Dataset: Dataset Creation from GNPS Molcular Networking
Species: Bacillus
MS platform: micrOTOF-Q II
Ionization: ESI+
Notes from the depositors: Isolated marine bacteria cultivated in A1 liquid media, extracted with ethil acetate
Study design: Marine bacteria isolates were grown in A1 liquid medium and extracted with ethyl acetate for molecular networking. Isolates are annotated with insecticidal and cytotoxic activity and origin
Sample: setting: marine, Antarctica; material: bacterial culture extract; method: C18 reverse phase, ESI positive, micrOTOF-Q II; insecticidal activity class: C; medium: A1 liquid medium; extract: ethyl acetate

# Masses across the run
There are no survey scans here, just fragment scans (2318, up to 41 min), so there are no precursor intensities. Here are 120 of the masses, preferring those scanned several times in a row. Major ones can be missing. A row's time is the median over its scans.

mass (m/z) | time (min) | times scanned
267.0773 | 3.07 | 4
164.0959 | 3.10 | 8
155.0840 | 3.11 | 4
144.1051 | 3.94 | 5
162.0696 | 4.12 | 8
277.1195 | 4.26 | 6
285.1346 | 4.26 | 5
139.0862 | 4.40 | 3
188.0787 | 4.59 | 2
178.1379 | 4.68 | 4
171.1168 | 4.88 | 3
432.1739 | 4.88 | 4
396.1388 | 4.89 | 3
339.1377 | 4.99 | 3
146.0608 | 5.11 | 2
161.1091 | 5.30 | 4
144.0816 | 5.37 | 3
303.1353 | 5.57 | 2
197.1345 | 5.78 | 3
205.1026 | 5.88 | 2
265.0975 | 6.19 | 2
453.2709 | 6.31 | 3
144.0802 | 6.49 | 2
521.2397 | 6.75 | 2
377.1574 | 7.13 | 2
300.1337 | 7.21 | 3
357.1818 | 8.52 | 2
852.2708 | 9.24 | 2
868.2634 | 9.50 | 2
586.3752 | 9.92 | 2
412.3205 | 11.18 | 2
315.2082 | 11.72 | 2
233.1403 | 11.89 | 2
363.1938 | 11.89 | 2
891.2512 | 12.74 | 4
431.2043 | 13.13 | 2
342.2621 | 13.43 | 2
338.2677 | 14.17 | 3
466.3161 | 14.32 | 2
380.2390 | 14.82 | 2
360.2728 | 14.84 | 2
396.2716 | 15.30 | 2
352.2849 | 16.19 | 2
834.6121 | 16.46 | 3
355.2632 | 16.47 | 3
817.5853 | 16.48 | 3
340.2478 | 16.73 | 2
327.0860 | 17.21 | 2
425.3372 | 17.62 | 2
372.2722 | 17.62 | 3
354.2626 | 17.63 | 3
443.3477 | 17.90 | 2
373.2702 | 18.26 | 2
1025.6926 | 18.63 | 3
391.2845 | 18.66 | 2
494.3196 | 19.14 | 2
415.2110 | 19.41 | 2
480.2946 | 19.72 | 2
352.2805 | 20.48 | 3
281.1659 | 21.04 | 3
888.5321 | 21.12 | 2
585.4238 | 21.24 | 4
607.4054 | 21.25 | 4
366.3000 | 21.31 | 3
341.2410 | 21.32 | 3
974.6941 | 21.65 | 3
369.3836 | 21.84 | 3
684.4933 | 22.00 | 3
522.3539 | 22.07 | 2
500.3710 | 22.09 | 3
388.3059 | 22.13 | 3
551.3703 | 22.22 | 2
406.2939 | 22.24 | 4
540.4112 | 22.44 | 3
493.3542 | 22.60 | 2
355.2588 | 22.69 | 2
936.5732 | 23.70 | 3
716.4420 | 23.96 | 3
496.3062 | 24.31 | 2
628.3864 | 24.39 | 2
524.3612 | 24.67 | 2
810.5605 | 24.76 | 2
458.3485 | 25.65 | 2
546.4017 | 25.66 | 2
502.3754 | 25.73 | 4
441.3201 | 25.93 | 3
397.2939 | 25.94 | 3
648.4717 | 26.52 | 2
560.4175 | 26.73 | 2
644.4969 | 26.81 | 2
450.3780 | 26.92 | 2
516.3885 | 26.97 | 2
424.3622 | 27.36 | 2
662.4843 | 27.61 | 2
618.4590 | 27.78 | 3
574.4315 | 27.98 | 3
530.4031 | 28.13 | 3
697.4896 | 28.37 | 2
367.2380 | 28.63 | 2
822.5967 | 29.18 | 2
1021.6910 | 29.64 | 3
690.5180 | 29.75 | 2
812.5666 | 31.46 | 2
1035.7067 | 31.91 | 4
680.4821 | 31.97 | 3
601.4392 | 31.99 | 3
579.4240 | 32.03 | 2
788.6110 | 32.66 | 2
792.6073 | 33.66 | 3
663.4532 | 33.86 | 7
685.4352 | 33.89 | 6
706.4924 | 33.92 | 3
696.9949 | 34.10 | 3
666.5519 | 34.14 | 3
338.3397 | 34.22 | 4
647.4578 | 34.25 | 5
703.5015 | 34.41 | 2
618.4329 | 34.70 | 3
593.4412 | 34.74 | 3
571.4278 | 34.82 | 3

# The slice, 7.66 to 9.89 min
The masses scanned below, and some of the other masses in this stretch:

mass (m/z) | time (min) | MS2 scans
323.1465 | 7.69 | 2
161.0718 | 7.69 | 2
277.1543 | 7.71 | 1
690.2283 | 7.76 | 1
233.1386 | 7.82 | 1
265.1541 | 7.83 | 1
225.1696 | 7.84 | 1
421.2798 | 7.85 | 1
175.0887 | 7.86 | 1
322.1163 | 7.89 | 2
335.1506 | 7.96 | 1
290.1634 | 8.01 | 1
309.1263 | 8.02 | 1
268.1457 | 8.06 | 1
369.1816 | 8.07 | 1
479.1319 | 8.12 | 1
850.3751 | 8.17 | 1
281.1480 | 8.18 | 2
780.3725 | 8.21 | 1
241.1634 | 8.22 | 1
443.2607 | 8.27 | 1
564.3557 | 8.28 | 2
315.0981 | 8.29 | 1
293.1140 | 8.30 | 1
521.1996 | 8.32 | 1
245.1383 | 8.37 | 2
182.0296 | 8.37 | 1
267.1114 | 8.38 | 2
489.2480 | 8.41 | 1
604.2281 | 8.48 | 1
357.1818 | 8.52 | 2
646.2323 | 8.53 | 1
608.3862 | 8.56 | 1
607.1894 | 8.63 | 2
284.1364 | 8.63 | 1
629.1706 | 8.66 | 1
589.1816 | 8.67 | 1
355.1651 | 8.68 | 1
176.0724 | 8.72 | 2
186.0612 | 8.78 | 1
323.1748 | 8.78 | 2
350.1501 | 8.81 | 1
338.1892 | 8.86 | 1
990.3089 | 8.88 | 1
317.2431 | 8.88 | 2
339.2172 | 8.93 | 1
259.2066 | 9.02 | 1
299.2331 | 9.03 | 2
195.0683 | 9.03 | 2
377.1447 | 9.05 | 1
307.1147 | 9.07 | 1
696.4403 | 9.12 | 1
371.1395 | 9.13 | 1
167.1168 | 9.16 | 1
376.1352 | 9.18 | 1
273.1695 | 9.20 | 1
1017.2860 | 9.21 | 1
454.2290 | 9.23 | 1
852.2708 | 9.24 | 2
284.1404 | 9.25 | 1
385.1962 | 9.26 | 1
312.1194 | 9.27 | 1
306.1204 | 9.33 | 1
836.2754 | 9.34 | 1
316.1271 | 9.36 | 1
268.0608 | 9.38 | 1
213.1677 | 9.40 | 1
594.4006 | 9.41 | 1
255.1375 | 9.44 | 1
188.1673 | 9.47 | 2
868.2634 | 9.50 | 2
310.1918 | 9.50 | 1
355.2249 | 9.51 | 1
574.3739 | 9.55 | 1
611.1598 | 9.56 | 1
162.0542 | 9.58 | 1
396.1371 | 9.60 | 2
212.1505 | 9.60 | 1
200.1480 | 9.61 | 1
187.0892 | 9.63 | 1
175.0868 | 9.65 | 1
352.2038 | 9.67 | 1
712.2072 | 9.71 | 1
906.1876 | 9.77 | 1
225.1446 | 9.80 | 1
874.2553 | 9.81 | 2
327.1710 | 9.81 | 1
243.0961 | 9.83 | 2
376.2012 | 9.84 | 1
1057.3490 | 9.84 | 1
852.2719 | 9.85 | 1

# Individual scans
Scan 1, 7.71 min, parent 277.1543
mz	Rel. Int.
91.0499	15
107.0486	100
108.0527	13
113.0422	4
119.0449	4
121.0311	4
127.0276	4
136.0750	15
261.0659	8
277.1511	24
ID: Likely Cyclo(Tyr-Leu), CC(C)CC1NC(=O)C(Cc2ccc(O)cc2)NC1=O or a close isomer (C15H20N2O3, [M+H]+). (p = 0.76). Likely class: Carboxylic acids and derivatives.
Chance of each structure for C15H20N2O3 [M+H]+:
Cyclo(Tyr-Leu), CC(C)CC1NC(=O)C(Cc2ccc(O)cc2)NC1=O, p=0.27
CCC(C)C1NC(=O)C(Cc2ccc(O)cc2)NC1=O, p=0.14
other, p=0.59
Peak assignments:
91.0499: C2H7N2O2+
107.0486: C7H7O+
136.0750: C8H10NO+
277.1511: precursor

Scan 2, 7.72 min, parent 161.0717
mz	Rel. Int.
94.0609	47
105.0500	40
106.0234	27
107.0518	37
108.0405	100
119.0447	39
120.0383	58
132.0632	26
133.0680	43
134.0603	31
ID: Precursor loses HCN to 134.0603.

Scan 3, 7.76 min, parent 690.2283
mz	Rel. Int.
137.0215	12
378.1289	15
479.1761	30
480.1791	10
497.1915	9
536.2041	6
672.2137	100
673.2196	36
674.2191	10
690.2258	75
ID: Candidate ion formulas, none certain: C29H40NO18+, score 0.56; C40H36NO10+, score 0.15. If right, neutral C29H39NO18, [M+H]+. Under C29H40NO18+: fragment formulas: 672.2137 C29H38NO17+, 536.2041 C26H34NO11+, 479.1761 C20H31O13+, 137.0215 C7H5O3+. Precursor loses H2O to 672.2137.

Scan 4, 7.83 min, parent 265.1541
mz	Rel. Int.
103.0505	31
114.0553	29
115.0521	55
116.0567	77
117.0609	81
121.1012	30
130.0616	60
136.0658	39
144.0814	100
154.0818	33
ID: Small ions: 121.1012 C9H13+, 114.0553 C5H8NO2+.

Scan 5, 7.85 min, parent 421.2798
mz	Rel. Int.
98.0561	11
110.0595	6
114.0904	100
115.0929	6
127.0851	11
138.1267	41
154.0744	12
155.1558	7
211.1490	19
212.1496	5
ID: Tentative composition C22H37N4O4+. (p = 0.65).
Peak assignments:
110.0595: C6H8NO+
114.0904: C6H12NO+
127.0851: C6H11N2O+
138.1267: C9H16N+
211.1490: C16H19+

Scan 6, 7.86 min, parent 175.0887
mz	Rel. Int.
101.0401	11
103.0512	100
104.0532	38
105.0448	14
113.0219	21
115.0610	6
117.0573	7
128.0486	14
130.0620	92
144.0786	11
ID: Tentative composition C10H11N2O+. A better scan would help confirm this. Much of the strong signal is not assigned to this ion.

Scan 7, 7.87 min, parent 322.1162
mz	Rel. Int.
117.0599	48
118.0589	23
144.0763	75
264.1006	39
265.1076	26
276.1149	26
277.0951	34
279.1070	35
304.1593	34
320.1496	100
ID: Precursor loses HNCO to 279.1070, CH3NO to 277.0951.

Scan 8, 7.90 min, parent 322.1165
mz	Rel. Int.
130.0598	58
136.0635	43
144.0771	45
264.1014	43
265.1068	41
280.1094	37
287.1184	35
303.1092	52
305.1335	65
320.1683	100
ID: Unknown.

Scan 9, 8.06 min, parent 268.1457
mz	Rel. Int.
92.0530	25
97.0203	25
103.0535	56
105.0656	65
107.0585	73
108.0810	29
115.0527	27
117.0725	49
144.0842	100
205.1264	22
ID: Tentative composition C16H18N3O+. Much of the strong signal is not assigned to this ion.

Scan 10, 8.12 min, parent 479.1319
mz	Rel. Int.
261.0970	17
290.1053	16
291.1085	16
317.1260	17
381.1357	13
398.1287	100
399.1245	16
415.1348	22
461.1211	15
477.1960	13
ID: Candidate ion formulas, none certain: C19H28O12P+, score 0.48; C21H23N2O11+, score 0.22. Precursor loses H2O to 461.1211.

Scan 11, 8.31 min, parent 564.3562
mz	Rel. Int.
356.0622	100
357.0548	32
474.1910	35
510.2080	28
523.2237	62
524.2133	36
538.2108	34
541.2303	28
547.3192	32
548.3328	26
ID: Tentative composition C24H54NO13+. A better scan would help confirm this. Much of the strong signal is not assigned to this ion.

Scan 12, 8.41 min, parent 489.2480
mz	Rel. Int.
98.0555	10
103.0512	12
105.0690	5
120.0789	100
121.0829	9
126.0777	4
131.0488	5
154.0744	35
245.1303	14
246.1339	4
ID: Ion C28H33N4O4+, likely [2M+H]+ of C14H16N2O2; structure open. This ion alone may not settle the call. (p = 0.81).
Peak assignments:
103.0512: C3H7N2O2+
105.0690: C8H9+
120.0789: C8H10N+
131.0488: C9H7O+
245.1303: C19H17+

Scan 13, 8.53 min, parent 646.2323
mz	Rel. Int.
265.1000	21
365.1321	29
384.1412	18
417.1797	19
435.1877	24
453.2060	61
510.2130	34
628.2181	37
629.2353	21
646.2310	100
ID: Candidate ion formulas, none certain: C28H40NO16+, score 0.59; C35H36NO11+, score 0.30. Under C28H40NO16+: fragment formulas: 628.2181 C28H38NO15+, 510.2130 C21H36NO13+, 453.2060 C23H33O9+, 265.1000 C21H13+. Precursor loses H2O to 628.2181.

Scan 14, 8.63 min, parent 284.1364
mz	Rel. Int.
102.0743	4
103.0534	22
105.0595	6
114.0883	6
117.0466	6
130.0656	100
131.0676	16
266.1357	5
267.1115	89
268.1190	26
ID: Ion C16H18N3O2+, likely [M+H]+ of C16H17N3O2; structure open. (p = 0.91).
Chance of each structure for C16H17N3O2 [M+H]+:
cyclo(L-Trp-L-Pro), O=C1NC(Cc2c[nH]c3ccccc23)C(=O)N2CCCC12, p=0.37
other, p=0.63
Peak assignments:
103.0534: C8H7+
130.0656: C9H8N+
267.1115: C16H15N2O2+ (loss of NH3)

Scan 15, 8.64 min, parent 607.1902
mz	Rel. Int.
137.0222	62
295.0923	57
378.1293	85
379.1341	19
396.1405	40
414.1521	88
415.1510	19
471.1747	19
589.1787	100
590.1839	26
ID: Tentatively Bacillibactin C, CC(O)C(NC(=O)CNC(=O)c1cccc(O)c1O)C(=O)OC(C)C(NC(=O)CNC(=O)c1cccc(O)c1O)C(=O)O or a related isomer (C26H30N4O13, [M+H]+). (p = 0.66). Likely class: Peptidomimetics.
Peak assignments:
137.0222: C7H5O3+
589.1787: C26H29N4O12+ (loss of H2O)

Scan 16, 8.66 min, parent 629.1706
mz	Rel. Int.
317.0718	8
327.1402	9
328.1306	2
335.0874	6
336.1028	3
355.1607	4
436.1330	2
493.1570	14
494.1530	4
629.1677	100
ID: Appears at about the same time as scan 15, and the two masses fit one molecule, C26H30N4O13, as [M+H]+ there and [M+Na]+ here. Tentatively Bacillibactin C, CC(O)C(NC(=O)CNC(=O)c1cccc(O)c1O)C(=O)OC(C)C(NC(=O)CNC(=O)c1cccc(O)c1O)C(=O)O or a related isomer (C26H30N4O13, [M+Na]+). (p = 0.59) Likely class: Peptidomimetics. This ion alone may not settle the call.

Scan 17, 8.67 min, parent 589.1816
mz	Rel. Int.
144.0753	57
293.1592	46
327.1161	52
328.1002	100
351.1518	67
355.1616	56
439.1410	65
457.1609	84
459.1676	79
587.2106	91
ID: Tentative composition C26H29N4O12+. This ion alone may not settle the call. (p = 0.66).
Peak assignments:
144.0753: C5H10N3O2+
457.1609: C23H25N2O8+

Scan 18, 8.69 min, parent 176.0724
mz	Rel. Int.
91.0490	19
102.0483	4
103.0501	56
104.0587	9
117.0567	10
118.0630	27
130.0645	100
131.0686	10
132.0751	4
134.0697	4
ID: Tentatively Indole-3-acetic acid, O=C(O)Cc1c[nH]c2ccccc12 (C10H9NO2, [M+H]+). A better scan would help confirm this. (p = 0.60).
Chance of each structure for C10H9NO2 [M+H]+:
Indole-3-acetic acid, O=C(O)Cc1c[nH]c2ccccc12, p=0.60
other, p=0.40
Peak assignments:
118.0630: C8H8N+ (loss of C2H2O2)
130.0645: C9H8N+ (loss of CH2O2)

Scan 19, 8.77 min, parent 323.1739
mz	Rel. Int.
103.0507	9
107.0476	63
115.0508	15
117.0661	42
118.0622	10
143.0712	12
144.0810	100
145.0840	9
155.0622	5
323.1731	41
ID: Tentative composition C20H23N2O2+. (p = 0.78).
Peak assignments:
103.0507: C3H7N2O2+
107.0476: C7H7O+
115.0508: C4H7N2O2+
117.0661: C4H9N2O2+
144.0810: C10H10N+
323.1731: precursor

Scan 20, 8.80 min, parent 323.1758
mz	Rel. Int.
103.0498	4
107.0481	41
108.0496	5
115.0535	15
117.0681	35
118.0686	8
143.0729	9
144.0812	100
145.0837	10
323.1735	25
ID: Tentative composition C20H23N2O2+. (p = 0.78).
Peak assignments:
103.0498: C3H7N2O2+
107.0481: C7H7O+
115.0535: C9H7+
117.0681: C9H9+
144.0812: C10H10N+
323.1735: precursor

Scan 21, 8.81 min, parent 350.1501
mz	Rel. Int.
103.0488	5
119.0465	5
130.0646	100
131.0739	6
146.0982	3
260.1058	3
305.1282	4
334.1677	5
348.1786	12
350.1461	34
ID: Tentative composition C20H20N3O3+. (p = 0.59).
Peak assignments:
103.0488: C3H7N2O2+
130.0646: C9H8N+
305.1282: C19H17N2O2+ (loss of CH3NO)
350.1461: precursor

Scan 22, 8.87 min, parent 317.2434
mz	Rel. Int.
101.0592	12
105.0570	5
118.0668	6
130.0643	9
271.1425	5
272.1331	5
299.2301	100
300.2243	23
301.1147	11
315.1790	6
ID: Candidate ion formulas, none certain: C16H33N2O4+, score 0.63. If right, neutral C16H32N2O4, [M+H]+. Under C16H33N2O4+: fragment formulas: 299.2301 C16H31N2O3+, 130.0643 C9H8N+, 101.0592 C5H9O2+. Precursor loses H2O to 299.2301.

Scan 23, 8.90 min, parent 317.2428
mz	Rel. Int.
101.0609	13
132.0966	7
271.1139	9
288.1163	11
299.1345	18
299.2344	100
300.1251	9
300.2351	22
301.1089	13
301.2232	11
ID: Candidate ion formulas, none certain: C16H33N2O4+, score 0.64. If right, neutral C16H32N2O4, [M+H]+. Under C16H33N2O4+: fragment formulas: 299.2344 C16H31N2O3+, 101.0609 C5H9O2+.

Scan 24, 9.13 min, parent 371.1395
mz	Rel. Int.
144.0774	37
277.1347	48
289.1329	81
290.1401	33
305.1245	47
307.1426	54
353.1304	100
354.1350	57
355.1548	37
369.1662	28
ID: Candidate ion formulas, none certain: C20H20FN2O4+, score 0.76. If right, neutral C20H19FN2O4, [M+H]+.

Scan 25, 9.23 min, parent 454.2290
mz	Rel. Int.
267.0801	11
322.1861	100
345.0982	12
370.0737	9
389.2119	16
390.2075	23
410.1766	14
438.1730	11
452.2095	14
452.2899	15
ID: Precursor loses CH2O2 + H2O to 390.2075, C5H8O4 to 322.1861.

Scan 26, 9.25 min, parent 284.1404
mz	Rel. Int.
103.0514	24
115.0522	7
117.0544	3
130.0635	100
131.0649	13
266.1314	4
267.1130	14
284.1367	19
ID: C16H17N3O2, [M+H]+: cyclo(L-Trp-L-Pro) or an isomer (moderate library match). O=C1NC(Cc2c[nH]c3ccccc23)C(=O)N2CCCC12. (Carboxylic acids and derivatives).
Peak assignments:
103.0514: C3H7N2O2+
130.0635: C9H8N+
284.1367: precursor

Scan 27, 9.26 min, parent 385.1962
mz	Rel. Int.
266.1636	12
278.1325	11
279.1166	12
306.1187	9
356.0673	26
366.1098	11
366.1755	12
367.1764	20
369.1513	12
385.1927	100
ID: Unknown.

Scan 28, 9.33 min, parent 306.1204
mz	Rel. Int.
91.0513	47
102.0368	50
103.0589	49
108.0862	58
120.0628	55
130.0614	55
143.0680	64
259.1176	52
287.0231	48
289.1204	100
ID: Comes out with scan 26, and the two masses fit one molecule, C16H17N3O2, as [M+H]+ there and [M+Na]+ here. That would make the ion C16H17N3NaO2+.

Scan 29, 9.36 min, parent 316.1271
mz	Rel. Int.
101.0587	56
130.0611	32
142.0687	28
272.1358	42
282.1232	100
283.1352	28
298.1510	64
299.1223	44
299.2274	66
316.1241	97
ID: Precursor loses CO2 to 272.1358.

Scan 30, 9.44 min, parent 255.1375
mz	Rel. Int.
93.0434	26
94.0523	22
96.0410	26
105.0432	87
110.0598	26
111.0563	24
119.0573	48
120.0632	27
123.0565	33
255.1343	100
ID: Small ions: 120.0632 C4H10NO3+, 111.0563 C5H7N2O+.

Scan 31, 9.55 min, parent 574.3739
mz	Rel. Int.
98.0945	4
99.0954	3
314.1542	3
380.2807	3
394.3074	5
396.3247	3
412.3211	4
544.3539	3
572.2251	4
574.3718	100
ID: Tentative composition C33H52NO7+. A better scan would help confirm this.

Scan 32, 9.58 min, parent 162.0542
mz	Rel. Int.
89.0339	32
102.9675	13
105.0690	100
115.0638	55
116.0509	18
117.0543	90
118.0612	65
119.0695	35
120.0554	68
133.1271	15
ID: Tentative composition C9H8NO2+. A better scan would help confirm this. Much of the strong signal is not assigned to this ion.

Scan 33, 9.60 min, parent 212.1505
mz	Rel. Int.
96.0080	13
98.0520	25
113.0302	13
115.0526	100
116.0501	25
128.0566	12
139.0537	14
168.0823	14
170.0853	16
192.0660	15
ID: Unassigned.

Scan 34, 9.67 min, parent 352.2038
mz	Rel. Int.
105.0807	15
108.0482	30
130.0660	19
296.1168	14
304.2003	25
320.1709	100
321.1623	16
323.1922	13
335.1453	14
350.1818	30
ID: Candidate ion formulas, none certain: C21H26N3O2+, score 0.43. Precursor loses CH5N to 321.1623, CH4S to 304.2003.

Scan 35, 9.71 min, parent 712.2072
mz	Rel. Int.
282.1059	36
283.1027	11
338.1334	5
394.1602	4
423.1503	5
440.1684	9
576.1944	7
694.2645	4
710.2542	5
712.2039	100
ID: Candidate ion formulas, none certain: C31H38NO18+, score 0.34.

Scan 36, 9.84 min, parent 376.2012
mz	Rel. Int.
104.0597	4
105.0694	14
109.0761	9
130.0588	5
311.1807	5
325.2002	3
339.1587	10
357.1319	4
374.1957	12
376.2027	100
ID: Small ions: 109.0761 C6H9N2+.

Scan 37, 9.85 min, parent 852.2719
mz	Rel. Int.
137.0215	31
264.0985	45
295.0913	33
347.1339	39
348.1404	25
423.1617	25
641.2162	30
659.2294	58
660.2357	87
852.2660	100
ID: Tentatively Bacillibactin E, CC1OC(=O)C(NC(=O)CNC(=O)c2cccc(O)c2O)C(C)OC(=O)C(NC(=O)CNC(=O)c2cccc(O)c2O)C(C)OC(=O)C1NC(=O)CNC(=O)c1cccnc1 or a related isomer (C38H41N7O16, [M+H]+). (p = 0.68)

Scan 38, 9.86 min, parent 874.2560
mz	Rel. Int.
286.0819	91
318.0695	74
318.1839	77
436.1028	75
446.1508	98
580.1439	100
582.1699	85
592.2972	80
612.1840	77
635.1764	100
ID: Comes out with scan 37, and together they fit one molecule, C38H41N7O16, as [M+H]+ there and [M+Na]+ here. Tentatively Bacillibactin E, CC1OC(=O)C(NC(=O)CNC(=O)c2cccc(O)c2O)C(C)OC(=O)C(NC(=O)CNC(=O)c2cccc(O)c2O)C(C)OC(=O)C1NC(=O)CNC(=O)c1cccnc1 or a related isomer (C38H41N7O16, [M+Na]+). This ion alone may not settle the call. (p = 0.62)

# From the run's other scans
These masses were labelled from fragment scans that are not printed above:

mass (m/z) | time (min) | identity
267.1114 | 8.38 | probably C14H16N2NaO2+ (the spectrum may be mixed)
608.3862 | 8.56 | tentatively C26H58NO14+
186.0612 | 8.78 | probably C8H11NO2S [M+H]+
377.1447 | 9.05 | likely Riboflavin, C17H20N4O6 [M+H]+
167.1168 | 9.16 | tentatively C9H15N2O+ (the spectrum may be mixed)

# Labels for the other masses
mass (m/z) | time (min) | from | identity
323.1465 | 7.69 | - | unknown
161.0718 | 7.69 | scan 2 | unknown
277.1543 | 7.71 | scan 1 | likely Cyclo(Tyr-Leu) or an isomer, C15H20N2O3 [M+H]+
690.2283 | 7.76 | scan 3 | unknown
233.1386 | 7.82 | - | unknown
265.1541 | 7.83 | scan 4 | unknown
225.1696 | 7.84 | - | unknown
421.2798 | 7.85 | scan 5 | tentatively C22H37N4O4+
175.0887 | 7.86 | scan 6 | tentatively C10H11N2O+ (the spectrum may be mixed)
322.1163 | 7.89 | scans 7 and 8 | unknown
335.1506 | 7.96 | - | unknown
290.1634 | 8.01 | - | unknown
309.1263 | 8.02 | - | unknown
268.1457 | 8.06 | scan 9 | tentatively C16H18N3O+ (the spectrum may be mixed)
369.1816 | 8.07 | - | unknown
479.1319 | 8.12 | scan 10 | unknown
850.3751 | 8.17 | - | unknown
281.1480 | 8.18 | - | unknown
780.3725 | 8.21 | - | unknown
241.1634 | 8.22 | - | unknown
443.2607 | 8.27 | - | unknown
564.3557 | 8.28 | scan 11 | tentatively C24H54NO13+ (the spectrum may be mixed)
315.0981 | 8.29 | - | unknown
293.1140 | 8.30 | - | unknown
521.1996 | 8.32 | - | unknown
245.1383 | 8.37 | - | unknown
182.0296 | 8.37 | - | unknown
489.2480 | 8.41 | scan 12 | probably C14H16N2O2 [2M+H]+
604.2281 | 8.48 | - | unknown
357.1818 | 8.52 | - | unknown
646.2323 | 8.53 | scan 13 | unknown
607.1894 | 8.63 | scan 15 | tentatively Bacillibactin C or an isomer, C26H30N4O13 [M+H]+
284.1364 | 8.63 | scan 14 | probably C16H17N3O2 [M+H]+
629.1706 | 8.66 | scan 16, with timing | probably [M+Na]+ of the molecule that gives 607.1894 (tentatively Bacillibactin C or an isomer)
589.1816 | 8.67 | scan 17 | tentatively C26H29N4O12+
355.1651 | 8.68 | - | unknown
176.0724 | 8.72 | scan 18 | tentatively Indole-3-acetic acid, C10H9NO2 [M+H]+
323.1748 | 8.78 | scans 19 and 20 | tentatively C20H23N2O2+
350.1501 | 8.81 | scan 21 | tentatively C20H20N3O3+
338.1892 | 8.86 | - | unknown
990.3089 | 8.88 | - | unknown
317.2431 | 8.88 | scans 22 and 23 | unknown
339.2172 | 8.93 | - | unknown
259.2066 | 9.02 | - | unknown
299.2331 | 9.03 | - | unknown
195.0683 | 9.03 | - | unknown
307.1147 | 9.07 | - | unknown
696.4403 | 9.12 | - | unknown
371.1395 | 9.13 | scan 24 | unknown
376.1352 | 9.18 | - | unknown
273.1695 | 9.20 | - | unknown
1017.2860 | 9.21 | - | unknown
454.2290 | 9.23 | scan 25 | unknown
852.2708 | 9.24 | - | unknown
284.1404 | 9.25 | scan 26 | tentatively cyclo(L-Trp-L-Pro) or an isomer, C16H17N3O2 [M+H]+
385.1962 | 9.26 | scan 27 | unknown
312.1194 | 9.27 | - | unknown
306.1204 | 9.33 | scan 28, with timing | probably [M+Na]+ of the molecule that gives 284.1404 (tentatively cyclo(L-Trp-L-Pro) or an isomer)
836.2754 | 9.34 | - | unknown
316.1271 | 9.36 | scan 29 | unknown
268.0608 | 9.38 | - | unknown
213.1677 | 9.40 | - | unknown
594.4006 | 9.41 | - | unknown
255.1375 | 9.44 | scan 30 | unknown
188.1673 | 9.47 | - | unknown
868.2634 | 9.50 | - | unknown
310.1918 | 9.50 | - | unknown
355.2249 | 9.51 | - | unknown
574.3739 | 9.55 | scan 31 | tentatively C33H52NO7+
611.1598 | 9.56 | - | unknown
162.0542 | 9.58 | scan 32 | tentatively C9H8NO2+ (the spectrum may be mixed)
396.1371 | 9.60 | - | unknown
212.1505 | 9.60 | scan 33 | unknown
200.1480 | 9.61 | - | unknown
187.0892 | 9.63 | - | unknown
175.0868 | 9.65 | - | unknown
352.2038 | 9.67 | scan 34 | unknown
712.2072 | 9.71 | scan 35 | unknown
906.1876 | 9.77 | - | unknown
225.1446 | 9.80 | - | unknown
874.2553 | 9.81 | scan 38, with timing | probably [M+Na]+ of the molecule that gives 852.2719 (tentatively Bacillibactin E or an isomer)
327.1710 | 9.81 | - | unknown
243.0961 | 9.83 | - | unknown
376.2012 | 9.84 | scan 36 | unknown
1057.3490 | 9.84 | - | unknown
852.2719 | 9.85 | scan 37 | tentatively Bacillibactin E or an isomer, C38H41N7O16 [M+H]+

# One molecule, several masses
- At 8.63 min, 2 masses probably come from one molecule, tentatively Bacillibactin C or an isomer (C26H30N4O13): 607.1894 [M+H]+ and 629.1706 [M+Na]+.
- At 9.25 min, 2 masses probably come from one molecule, tentatively cyclo(L-Trp-L-Pro) or an isomer (C16H17N3O2): 284.1404 [M+H]+ and 306.1204 [M+Na]+.
- At 9.85 min, 2 masses probably come from one molecule, tentatively Bacillibactin E or an isomer (C38H41N7O16): 852.2719 [M+H]+ and 874.2553 [M+Na]+.